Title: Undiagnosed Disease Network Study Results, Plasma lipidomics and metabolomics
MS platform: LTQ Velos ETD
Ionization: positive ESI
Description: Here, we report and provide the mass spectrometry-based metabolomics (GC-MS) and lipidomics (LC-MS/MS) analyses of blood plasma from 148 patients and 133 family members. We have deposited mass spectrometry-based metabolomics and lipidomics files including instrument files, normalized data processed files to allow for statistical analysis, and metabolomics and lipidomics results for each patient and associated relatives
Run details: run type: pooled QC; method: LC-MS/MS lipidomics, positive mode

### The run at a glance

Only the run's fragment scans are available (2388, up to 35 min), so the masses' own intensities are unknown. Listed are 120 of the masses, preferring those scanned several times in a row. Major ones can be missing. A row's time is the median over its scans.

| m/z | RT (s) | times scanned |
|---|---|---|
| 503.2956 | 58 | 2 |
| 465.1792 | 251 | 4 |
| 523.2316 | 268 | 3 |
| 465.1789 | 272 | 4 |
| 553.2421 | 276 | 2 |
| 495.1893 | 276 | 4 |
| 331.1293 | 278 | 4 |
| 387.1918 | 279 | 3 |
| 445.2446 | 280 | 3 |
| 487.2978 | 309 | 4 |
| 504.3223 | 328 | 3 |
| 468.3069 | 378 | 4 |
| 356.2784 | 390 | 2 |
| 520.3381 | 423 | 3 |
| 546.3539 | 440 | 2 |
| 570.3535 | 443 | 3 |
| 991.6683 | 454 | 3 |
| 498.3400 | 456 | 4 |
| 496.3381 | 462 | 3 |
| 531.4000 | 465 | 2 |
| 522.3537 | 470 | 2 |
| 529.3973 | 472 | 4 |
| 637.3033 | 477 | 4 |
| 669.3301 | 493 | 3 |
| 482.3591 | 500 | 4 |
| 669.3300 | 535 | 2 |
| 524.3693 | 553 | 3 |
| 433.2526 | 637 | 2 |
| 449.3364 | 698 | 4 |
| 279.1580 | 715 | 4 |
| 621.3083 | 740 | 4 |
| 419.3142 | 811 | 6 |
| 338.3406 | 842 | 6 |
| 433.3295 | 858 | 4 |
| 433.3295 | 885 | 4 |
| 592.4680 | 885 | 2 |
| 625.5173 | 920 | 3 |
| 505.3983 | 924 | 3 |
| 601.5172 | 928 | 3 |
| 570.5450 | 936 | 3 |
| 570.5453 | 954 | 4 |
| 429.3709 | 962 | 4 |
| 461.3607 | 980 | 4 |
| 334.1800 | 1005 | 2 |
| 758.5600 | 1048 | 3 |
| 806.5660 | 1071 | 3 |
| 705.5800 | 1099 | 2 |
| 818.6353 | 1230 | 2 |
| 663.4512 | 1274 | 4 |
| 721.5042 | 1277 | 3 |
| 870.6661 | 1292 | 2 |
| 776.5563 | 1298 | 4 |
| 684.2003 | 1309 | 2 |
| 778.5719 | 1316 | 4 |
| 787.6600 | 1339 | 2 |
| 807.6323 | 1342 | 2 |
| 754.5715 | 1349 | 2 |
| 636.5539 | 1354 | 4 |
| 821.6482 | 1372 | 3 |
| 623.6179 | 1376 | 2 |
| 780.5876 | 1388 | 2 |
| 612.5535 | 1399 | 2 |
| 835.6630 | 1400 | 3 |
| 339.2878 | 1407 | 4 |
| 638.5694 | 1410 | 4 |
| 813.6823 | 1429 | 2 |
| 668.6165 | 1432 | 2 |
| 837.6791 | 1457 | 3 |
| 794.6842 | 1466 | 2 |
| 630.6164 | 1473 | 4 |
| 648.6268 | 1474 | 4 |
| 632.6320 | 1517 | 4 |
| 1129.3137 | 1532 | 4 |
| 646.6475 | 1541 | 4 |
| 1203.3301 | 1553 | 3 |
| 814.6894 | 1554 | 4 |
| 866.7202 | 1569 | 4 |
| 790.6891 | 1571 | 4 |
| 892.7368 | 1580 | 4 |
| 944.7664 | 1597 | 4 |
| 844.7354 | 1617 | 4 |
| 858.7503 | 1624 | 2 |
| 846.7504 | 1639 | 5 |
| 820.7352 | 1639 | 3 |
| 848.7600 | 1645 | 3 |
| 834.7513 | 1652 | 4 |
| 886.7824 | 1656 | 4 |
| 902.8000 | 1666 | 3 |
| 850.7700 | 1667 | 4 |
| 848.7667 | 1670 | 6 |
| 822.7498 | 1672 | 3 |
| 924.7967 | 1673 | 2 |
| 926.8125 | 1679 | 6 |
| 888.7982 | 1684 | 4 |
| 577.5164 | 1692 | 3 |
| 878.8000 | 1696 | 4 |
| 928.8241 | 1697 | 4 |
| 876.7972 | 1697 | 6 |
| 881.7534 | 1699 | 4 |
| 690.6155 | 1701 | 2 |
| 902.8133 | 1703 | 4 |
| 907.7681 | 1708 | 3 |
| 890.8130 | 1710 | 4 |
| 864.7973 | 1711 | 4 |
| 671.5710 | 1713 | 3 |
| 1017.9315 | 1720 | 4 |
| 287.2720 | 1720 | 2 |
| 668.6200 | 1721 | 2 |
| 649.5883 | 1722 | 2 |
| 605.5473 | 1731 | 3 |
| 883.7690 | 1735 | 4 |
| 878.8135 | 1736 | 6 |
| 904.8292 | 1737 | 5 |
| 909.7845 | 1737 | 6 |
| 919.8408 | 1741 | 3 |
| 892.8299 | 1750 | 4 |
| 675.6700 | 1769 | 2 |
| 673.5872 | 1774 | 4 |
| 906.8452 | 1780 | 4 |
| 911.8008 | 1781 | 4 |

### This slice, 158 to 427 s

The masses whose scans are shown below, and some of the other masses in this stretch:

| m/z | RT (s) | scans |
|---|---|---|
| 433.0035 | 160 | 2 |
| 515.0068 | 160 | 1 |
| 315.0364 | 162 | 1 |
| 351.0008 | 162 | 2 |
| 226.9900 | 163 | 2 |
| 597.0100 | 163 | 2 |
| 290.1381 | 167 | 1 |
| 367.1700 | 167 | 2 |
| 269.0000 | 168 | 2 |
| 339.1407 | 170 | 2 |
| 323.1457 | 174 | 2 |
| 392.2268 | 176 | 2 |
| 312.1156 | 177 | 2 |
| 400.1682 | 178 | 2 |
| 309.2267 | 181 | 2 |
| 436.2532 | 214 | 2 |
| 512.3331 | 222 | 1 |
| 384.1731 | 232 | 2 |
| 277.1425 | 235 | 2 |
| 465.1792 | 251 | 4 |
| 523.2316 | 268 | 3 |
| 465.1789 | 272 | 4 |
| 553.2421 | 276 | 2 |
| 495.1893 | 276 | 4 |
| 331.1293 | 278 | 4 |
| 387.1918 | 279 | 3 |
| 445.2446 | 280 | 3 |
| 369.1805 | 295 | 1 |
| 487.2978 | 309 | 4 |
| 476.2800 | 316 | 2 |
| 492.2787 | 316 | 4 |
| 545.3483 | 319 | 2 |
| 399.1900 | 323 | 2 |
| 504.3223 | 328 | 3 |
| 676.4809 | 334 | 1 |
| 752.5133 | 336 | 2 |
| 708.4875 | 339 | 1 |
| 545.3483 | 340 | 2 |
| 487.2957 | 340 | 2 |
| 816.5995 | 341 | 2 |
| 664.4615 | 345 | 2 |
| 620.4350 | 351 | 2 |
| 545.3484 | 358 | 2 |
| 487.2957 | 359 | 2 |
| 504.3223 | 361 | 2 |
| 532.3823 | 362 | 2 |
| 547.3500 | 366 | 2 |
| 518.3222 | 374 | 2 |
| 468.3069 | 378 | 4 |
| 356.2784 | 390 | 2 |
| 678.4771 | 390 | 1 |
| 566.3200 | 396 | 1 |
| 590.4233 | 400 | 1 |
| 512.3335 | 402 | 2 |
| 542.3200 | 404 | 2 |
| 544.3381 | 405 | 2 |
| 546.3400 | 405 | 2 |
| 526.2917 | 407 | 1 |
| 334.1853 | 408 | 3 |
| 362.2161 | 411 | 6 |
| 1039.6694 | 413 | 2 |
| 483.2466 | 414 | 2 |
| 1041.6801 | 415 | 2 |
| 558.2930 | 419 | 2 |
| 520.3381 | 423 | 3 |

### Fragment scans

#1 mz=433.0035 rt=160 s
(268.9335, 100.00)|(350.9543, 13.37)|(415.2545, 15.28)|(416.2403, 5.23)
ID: Likely salt cluster ion: C10H15O10Na6+. This scan alone may not settle the call.

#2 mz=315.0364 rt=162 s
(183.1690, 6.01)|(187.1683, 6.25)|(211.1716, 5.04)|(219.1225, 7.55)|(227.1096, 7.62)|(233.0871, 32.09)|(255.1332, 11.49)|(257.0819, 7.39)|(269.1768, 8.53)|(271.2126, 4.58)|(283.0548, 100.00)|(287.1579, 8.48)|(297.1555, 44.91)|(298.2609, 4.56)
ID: Likely inorganic or metal-containing ion. This scan alone may not settle the call.

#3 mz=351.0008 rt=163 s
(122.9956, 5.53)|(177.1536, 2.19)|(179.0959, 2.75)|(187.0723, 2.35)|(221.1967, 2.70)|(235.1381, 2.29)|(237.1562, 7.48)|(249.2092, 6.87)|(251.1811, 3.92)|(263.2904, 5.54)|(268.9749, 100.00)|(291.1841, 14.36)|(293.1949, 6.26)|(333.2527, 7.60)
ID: Likely salt cluster ion: C8H12O8Na5+. This scan alone may not settle the call.

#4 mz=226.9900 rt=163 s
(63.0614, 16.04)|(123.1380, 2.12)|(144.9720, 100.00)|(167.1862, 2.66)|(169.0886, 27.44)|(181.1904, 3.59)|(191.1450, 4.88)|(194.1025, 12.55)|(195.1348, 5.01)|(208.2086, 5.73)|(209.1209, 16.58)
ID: Likely inorganic or metal-containing ion. This scan alone may not settle the call.

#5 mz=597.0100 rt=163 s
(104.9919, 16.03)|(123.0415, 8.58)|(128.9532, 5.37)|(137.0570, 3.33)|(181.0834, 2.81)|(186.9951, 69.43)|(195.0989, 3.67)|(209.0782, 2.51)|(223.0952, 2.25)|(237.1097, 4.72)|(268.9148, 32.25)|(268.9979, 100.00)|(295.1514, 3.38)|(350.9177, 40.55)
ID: Likely salt cluster ion: C14H21O14Na8+.

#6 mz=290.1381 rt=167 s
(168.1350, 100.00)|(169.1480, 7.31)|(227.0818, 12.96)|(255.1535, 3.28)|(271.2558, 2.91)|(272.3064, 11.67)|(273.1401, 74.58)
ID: Ion formula probably C16H20NO4+. This scan alone may not settle the call.

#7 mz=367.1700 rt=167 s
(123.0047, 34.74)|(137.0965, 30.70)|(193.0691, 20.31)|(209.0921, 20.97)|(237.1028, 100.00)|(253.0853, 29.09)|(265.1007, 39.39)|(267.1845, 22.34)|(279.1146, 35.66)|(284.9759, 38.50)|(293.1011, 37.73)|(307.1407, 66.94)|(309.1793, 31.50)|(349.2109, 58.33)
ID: Ion formula probably C17H28NaO7+. This scan alone may not settle the call.

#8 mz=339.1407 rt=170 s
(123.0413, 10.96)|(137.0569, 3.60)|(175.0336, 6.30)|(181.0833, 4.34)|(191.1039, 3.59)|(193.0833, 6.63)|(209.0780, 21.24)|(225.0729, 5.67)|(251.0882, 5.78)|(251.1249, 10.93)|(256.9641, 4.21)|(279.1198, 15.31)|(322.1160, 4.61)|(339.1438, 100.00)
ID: Losses from the precursor: C2H4O2 to 279.1198, C6H10O4 to 193.0833.

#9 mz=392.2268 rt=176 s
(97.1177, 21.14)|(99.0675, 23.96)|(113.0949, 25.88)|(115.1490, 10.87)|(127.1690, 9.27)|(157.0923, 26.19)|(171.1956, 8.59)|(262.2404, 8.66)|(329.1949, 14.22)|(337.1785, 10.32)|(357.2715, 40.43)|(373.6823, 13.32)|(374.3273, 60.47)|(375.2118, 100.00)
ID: Ion formula probably C19H30N5O4+. This scan alone may not settle the call.

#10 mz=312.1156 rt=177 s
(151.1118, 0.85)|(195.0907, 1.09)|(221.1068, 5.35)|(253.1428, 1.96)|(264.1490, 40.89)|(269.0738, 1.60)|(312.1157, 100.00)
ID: Likely 6-piperazin-1-ylbenzo[b][1,4]benzothiazepine 11-oxide, O=S1c2ccccc2N=C(N2CCNCC2)c2ccccc21 (C17H17N3OS, [M+H]+). Likely class: Benzothiazepines.
Possible structures for C17H17N3OS [M+H]+ (probability):
- 6-piperazin-1-ylbenzo[b][1,4]benzothiazepine 11-oxide, O=S1c2ccccc2N=C(N2CCNCC2)c2ccccc21 (0.74)
- not listed (0.26)
Peak formulas, by exact mass:
- 312.1157 precursor
- 264.1490 C17H18N3+ (OS lost)
- 221.1068 C15H13N2+ (C2H5NOS lost)

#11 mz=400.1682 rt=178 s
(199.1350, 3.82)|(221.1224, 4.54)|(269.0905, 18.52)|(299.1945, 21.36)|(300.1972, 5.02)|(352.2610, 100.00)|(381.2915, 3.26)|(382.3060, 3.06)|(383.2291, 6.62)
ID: The ion is C21H26N3O3S+. This scan alone may not settle the call.

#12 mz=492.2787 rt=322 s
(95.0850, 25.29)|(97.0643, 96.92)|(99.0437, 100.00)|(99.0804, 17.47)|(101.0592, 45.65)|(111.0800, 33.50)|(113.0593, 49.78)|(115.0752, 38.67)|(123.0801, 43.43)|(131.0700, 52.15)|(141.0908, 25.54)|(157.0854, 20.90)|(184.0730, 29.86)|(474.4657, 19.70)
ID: The ion is C23H42NO10+.
Peak formulas, by exact mass:
- 157.0854 C8H13O3+
- 141.0908 C8H13O2+
- 131.0700 C6H11O3+
- 123.0801 C8H11O+
- 115.0752 C6H11O2+
- 113.0593 C6H9O2+
- 111.0800 C7H11O+
- 101.0592 C5H9O2+
- 99.0804 C6H11O+
- 99.0437 C5H7O2+
- 97.0643 C6H9O+
- 95.0850 C7H11+

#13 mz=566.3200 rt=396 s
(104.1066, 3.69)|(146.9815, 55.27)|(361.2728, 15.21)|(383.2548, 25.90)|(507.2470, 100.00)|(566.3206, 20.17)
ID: Likely the lipid LPC 20:4 (C28H50NO7P, [M+Na]+).
Peak formulas, by exact mass:
- 566.3206 precursor
- 507.2470 C25H41NaO7P+ (C3H9N lost)
- 361.2728 C23H37O3+
- 146.9815 C2H5NaO4P+

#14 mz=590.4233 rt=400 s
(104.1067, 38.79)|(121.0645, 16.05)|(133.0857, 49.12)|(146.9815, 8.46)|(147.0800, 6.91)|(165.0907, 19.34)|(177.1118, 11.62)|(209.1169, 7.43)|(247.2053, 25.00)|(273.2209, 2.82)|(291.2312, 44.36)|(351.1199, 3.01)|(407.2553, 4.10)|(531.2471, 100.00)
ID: The ion is C31H60NO9+. Likely class: Phenol ethers.
Peak formulas, by exact mass:
- 291.2312 C19H31O2+
- 247.2053 C17H27O+
- 209.1169 C12H17O3+
- 165.0907 C10H13O2+
- 147.0800 C10H11O+
- 121.0645 C8H9O+

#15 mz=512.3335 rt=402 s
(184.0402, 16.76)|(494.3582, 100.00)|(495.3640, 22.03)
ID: Ion formula probably C24H51NO8P+. This scan alone may not settle the call. Much of the strong signal is not assigned to this ion.

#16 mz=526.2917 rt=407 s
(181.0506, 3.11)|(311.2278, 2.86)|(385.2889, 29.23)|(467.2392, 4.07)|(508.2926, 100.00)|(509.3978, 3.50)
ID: Ion formula probably C27H45NO7P+. This scan alone may not settle the call.

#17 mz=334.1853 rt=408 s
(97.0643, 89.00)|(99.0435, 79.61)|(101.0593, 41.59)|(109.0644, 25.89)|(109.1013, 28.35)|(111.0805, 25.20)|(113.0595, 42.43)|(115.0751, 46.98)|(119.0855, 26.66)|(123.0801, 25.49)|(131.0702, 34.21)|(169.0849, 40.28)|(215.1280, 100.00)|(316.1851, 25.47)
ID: Ion formula probably C15H28NO7+. The call may need more than this one scan.
Peak formulas, by exact mass:
- 215.1280 C11H19O4+
- 169.0849 C9H13O3+
- 131.0702 C6H11O3+
- 123.0801 C8H11O+
- 119.0855 C9H11+
- 115.0751 C6H11O2+
- 113.0595 C6H9O2+
- 111.0805 C7H11O+
- 109.1013 C8H13+
- 109.0644 C7H9O+
- 101.0593 C5H9O2+
- 99.0435 C5H7O2+
- 97.0643 C6H9O+

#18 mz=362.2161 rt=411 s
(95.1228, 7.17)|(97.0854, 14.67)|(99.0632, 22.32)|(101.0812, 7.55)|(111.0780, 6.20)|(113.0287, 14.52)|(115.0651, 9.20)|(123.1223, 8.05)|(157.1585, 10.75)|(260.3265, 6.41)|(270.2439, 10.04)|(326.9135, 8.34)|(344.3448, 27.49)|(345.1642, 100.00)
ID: The ion is C17H32NO7+. This scan alone may not settle the call.

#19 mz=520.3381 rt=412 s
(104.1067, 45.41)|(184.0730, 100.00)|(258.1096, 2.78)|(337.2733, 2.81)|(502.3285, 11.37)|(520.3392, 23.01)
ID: [M+H]+ of LPC 18:2, C26H50NO7P (rule-based lipid annotation).
Peak formulas, by exact mass:
- 520.3392 precursor
- 502.3285 C26H49NO6P+ (H2O lost)
- 184.0730 C5H15NO4P+
- 104.1067 C5H14NO+

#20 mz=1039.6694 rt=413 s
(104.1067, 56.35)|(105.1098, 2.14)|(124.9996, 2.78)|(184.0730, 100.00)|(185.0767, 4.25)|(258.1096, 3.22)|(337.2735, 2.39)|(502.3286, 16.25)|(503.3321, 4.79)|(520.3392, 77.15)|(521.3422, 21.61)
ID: Ion formula probably C52H101N2O14P2+. Likely class: Glycerophospholipids.
Peak formulas, by exact mass:
- 184.0730 C5H15NO4P+
- 104.1067 C5H14NO+

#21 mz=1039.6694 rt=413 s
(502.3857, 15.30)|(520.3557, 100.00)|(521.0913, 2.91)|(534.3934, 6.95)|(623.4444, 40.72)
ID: Ion formula probably C52H101N2O14P2+. This scan alone may not settle the call. Much of the strong signal is not assigned to this ion.

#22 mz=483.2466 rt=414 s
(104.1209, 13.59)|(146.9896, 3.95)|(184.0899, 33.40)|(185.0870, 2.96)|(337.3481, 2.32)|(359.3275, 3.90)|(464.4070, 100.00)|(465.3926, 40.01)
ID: Ion formula probably C23H41NaO7P+. This ion alone may not settle the call.

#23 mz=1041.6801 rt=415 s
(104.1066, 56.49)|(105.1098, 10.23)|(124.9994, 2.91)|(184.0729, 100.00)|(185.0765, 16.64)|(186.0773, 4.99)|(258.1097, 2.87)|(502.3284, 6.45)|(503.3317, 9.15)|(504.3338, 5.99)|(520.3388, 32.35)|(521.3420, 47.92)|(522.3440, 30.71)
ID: Ion formula probably C52H101N2O14P2+. What was isolated is the M+2 isotope of that ion.

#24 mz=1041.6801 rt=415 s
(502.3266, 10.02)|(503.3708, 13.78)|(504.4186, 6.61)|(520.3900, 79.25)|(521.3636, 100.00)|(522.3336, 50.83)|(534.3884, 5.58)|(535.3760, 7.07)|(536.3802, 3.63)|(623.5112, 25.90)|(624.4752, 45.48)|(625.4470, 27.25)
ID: Ion formula probably C52H101N2O14P2+. What was isolated is the M+2 isotope of that ion.

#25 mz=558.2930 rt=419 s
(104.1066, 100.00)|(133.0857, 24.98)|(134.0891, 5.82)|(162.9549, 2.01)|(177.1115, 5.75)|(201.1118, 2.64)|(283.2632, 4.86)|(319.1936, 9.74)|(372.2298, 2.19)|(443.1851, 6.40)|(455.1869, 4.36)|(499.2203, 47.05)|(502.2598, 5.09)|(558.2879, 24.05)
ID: Elutes with scan 19, and together they fit one molecule, C26H50NO7P, as [M+H]+ there and [M+K]+ here. The ion is then C26H50KNO7P+.
Peak formulas, by exact mass:
- 558.2879 precursor
- 499.2203 C23H41KO7P+ (C3H9N lost)
- 283.2632 C18H35O2+
- 104.1066 C5H14NO+

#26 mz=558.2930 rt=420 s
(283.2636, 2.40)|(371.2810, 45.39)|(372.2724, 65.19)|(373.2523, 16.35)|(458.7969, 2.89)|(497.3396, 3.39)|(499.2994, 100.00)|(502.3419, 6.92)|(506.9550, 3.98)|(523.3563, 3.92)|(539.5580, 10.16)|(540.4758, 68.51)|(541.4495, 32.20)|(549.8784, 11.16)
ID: Elutes with scan 19, and together they fit one molecule, C26H50NO7P, as [M+H]+ there and [M+K]+ here. The ion is then C26H50KNO7P+.

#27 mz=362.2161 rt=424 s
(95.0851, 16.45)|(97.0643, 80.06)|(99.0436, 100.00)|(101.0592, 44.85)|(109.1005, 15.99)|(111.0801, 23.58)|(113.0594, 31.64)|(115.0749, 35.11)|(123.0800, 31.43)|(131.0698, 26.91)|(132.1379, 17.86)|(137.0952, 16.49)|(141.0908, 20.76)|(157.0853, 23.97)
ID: Likely formula C17H28O7 ([M+NH4]+, ion C17H32NO7+).
Peak formulas, by exact mass:
- 157.0853 C8H13O3+
- 141.0908 C8H13O2+
- 137.0952 C9H13O+
- 131.0698 C6H11O3+
- 123.0800 C8H11O+
- 115.0749 C6H11O2+
- 113.0594 C6H9O2+
- 111.0801 C7H11O+
- 109.1005 C8H13+
- 101.0592 C5H9O2+
- 99.0436 C5H7O2+
- 97.0643 C6H9O+
- 95.0851 C7H11+

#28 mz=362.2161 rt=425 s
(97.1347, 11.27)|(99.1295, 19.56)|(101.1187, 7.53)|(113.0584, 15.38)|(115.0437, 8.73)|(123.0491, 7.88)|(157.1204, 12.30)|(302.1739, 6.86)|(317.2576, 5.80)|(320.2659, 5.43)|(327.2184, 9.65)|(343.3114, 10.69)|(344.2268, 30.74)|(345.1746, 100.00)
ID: The ion is C17H32NO7+. This scan alone may not settle the call.

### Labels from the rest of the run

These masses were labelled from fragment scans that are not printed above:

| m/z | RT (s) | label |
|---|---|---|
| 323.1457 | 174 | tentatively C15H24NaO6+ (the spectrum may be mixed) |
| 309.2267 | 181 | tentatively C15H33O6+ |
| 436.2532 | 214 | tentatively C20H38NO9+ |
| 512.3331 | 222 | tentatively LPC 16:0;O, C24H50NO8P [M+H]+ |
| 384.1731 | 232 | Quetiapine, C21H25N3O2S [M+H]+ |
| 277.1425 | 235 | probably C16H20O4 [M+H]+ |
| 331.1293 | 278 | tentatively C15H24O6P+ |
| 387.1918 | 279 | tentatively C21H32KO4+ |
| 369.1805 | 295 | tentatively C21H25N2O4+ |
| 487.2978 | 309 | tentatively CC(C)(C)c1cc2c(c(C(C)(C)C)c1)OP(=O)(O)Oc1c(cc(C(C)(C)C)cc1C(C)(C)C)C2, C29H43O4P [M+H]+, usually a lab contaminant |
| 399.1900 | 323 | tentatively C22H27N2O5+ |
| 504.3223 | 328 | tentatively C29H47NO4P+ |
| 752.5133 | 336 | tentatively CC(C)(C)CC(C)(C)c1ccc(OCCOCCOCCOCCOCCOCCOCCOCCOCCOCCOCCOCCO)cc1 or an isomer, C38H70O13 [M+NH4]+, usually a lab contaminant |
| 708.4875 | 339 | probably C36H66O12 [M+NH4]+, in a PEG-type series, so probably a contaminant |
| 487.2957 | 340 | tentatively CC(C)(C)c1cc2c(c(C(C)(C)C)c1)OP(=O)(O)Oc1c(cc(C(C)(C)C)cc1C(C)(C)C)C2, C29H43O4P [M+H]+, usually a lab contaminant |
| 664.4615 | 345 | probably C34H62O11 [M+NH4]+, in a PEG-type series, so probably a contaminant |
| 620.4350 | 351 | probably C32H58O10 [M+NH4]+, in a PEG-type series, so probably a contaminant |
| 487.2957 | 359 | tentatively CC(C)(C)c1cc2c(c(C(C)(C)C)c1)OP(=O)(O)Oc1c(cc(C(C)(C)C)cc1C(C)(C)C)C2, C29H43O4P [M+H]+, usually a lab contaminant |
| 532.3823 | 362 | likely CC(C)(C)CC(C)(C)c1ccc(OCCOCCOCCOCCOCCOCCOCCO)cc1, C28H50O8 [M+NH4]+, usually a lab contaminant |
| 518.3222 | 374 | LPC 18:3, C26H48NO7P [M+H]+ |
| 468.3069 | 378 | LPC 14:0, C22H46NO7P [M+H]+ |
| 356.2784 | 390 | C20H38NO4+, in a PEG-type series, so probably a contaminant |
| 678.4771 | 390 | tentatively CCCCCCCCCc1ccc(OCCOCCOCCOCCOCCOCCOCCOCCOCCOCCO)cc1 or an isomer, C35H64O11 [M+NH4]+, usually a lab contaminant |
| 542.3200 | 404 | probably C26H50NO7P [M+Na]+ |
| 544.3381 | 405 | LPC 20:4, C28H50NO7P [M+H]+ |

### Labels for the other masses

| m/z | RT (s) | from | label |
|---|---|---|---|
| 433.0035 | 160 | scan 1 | probably a salt cluster ion |
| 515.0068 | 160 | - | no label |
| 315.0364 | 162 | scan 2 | probably an inorganic or metal-containing ion |
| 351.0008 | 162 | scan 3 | probably a salt cluster ion |
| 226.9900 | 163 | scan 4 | probably an inorganic or metal-containing ion |
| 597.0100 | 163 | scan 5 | probably a salt cluster ion |
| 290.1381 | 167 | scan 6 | tentatively C16H20NO4+ |
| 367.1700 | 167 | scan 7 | tentatively C17H28NaO7+ |
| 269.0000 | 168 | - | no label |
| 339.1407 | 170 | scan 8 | no label |
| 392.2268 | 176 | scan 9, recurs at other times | tentatively C19H30N5O4+ (perhaps background, or a peak's tail) |
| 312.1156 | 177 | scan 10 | likely 6-piperazin-1-ylbenzo[b][1,4]benzothiazepine 11-oxide, C17H17N3OS [M+H]+ |
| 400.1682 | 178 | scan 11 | probably C21H26N3O3S+ |
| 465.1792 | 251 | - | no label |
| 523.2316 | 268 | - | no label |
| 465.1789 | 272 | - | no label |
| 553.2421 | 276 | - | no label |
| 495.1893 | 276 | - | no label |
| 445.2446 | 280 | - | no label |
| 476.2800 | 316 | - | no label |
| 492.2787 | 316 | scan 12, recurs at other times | C23H42NO10+ (perhaps background, or a peak's tail) |
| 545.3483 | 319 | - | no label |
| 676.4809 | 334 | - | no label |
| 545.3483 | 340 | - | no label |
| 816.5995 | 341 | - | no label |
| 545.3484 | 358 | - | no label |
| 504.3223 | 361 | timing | probably [M+NH4]+ of the molecule that gives 487.2957 (C29H43O4P), usually a lab contaminant |
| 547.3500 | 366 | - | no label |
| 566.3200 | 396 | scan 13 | likely LPC 20:4, C28H50NO7P [M+Na]+ |
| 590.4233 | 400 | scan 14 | C31H60NO9+ |
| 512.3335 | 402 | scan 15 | tentatively C24H51NO8P+ (the spectrum may be mixed) |
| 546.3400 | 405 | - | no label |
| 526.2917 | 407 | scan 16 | tentatively C27H45NO7P+ |
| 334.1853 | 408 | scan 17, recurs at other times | tentatively C15H28NO7+ (perhaps background, or a peak's tail) |
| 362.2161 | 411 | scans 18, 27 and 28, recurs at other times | probably C17H28O7 [M+NH4]+ (perhaps background, or a peak's tail) |
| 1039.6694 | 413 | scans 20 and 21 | tentatively C52H101N2O14P2+ |
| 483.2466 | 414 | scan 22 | tentatively C23H41NaO7P+ |
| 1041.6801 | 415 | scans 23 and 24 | perhaps an isotope peak of C52H101N2O14P2+ |
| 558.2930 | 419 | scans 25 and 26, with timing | probably [M+K]+ of the molecule that gives 520.3381 (LPC 18:2) |
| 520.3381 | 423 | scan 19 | LPC 18:2, C26H50NO7P [M+H]+ |

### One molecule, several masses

- At 359 s, 2 masses probably come from one molecule, tentatively CC(C)(C)c1cc2c(c(C(C)(C)C)c1)OP(=O)(O)Oc1c(cc(C(C)(C)C)cc1C(C)(C)C)C2 (C29H43O4P), usually a lab contaminant: 487.2957 [M+H]+ and 504.3223 [M+NH4]+.
- At 423 s, 2 masses probably come from one molecule, LPC 18:2 (C26H50NO7P): 520.3381 [M+H]+ and 558.2930 [M+K]+.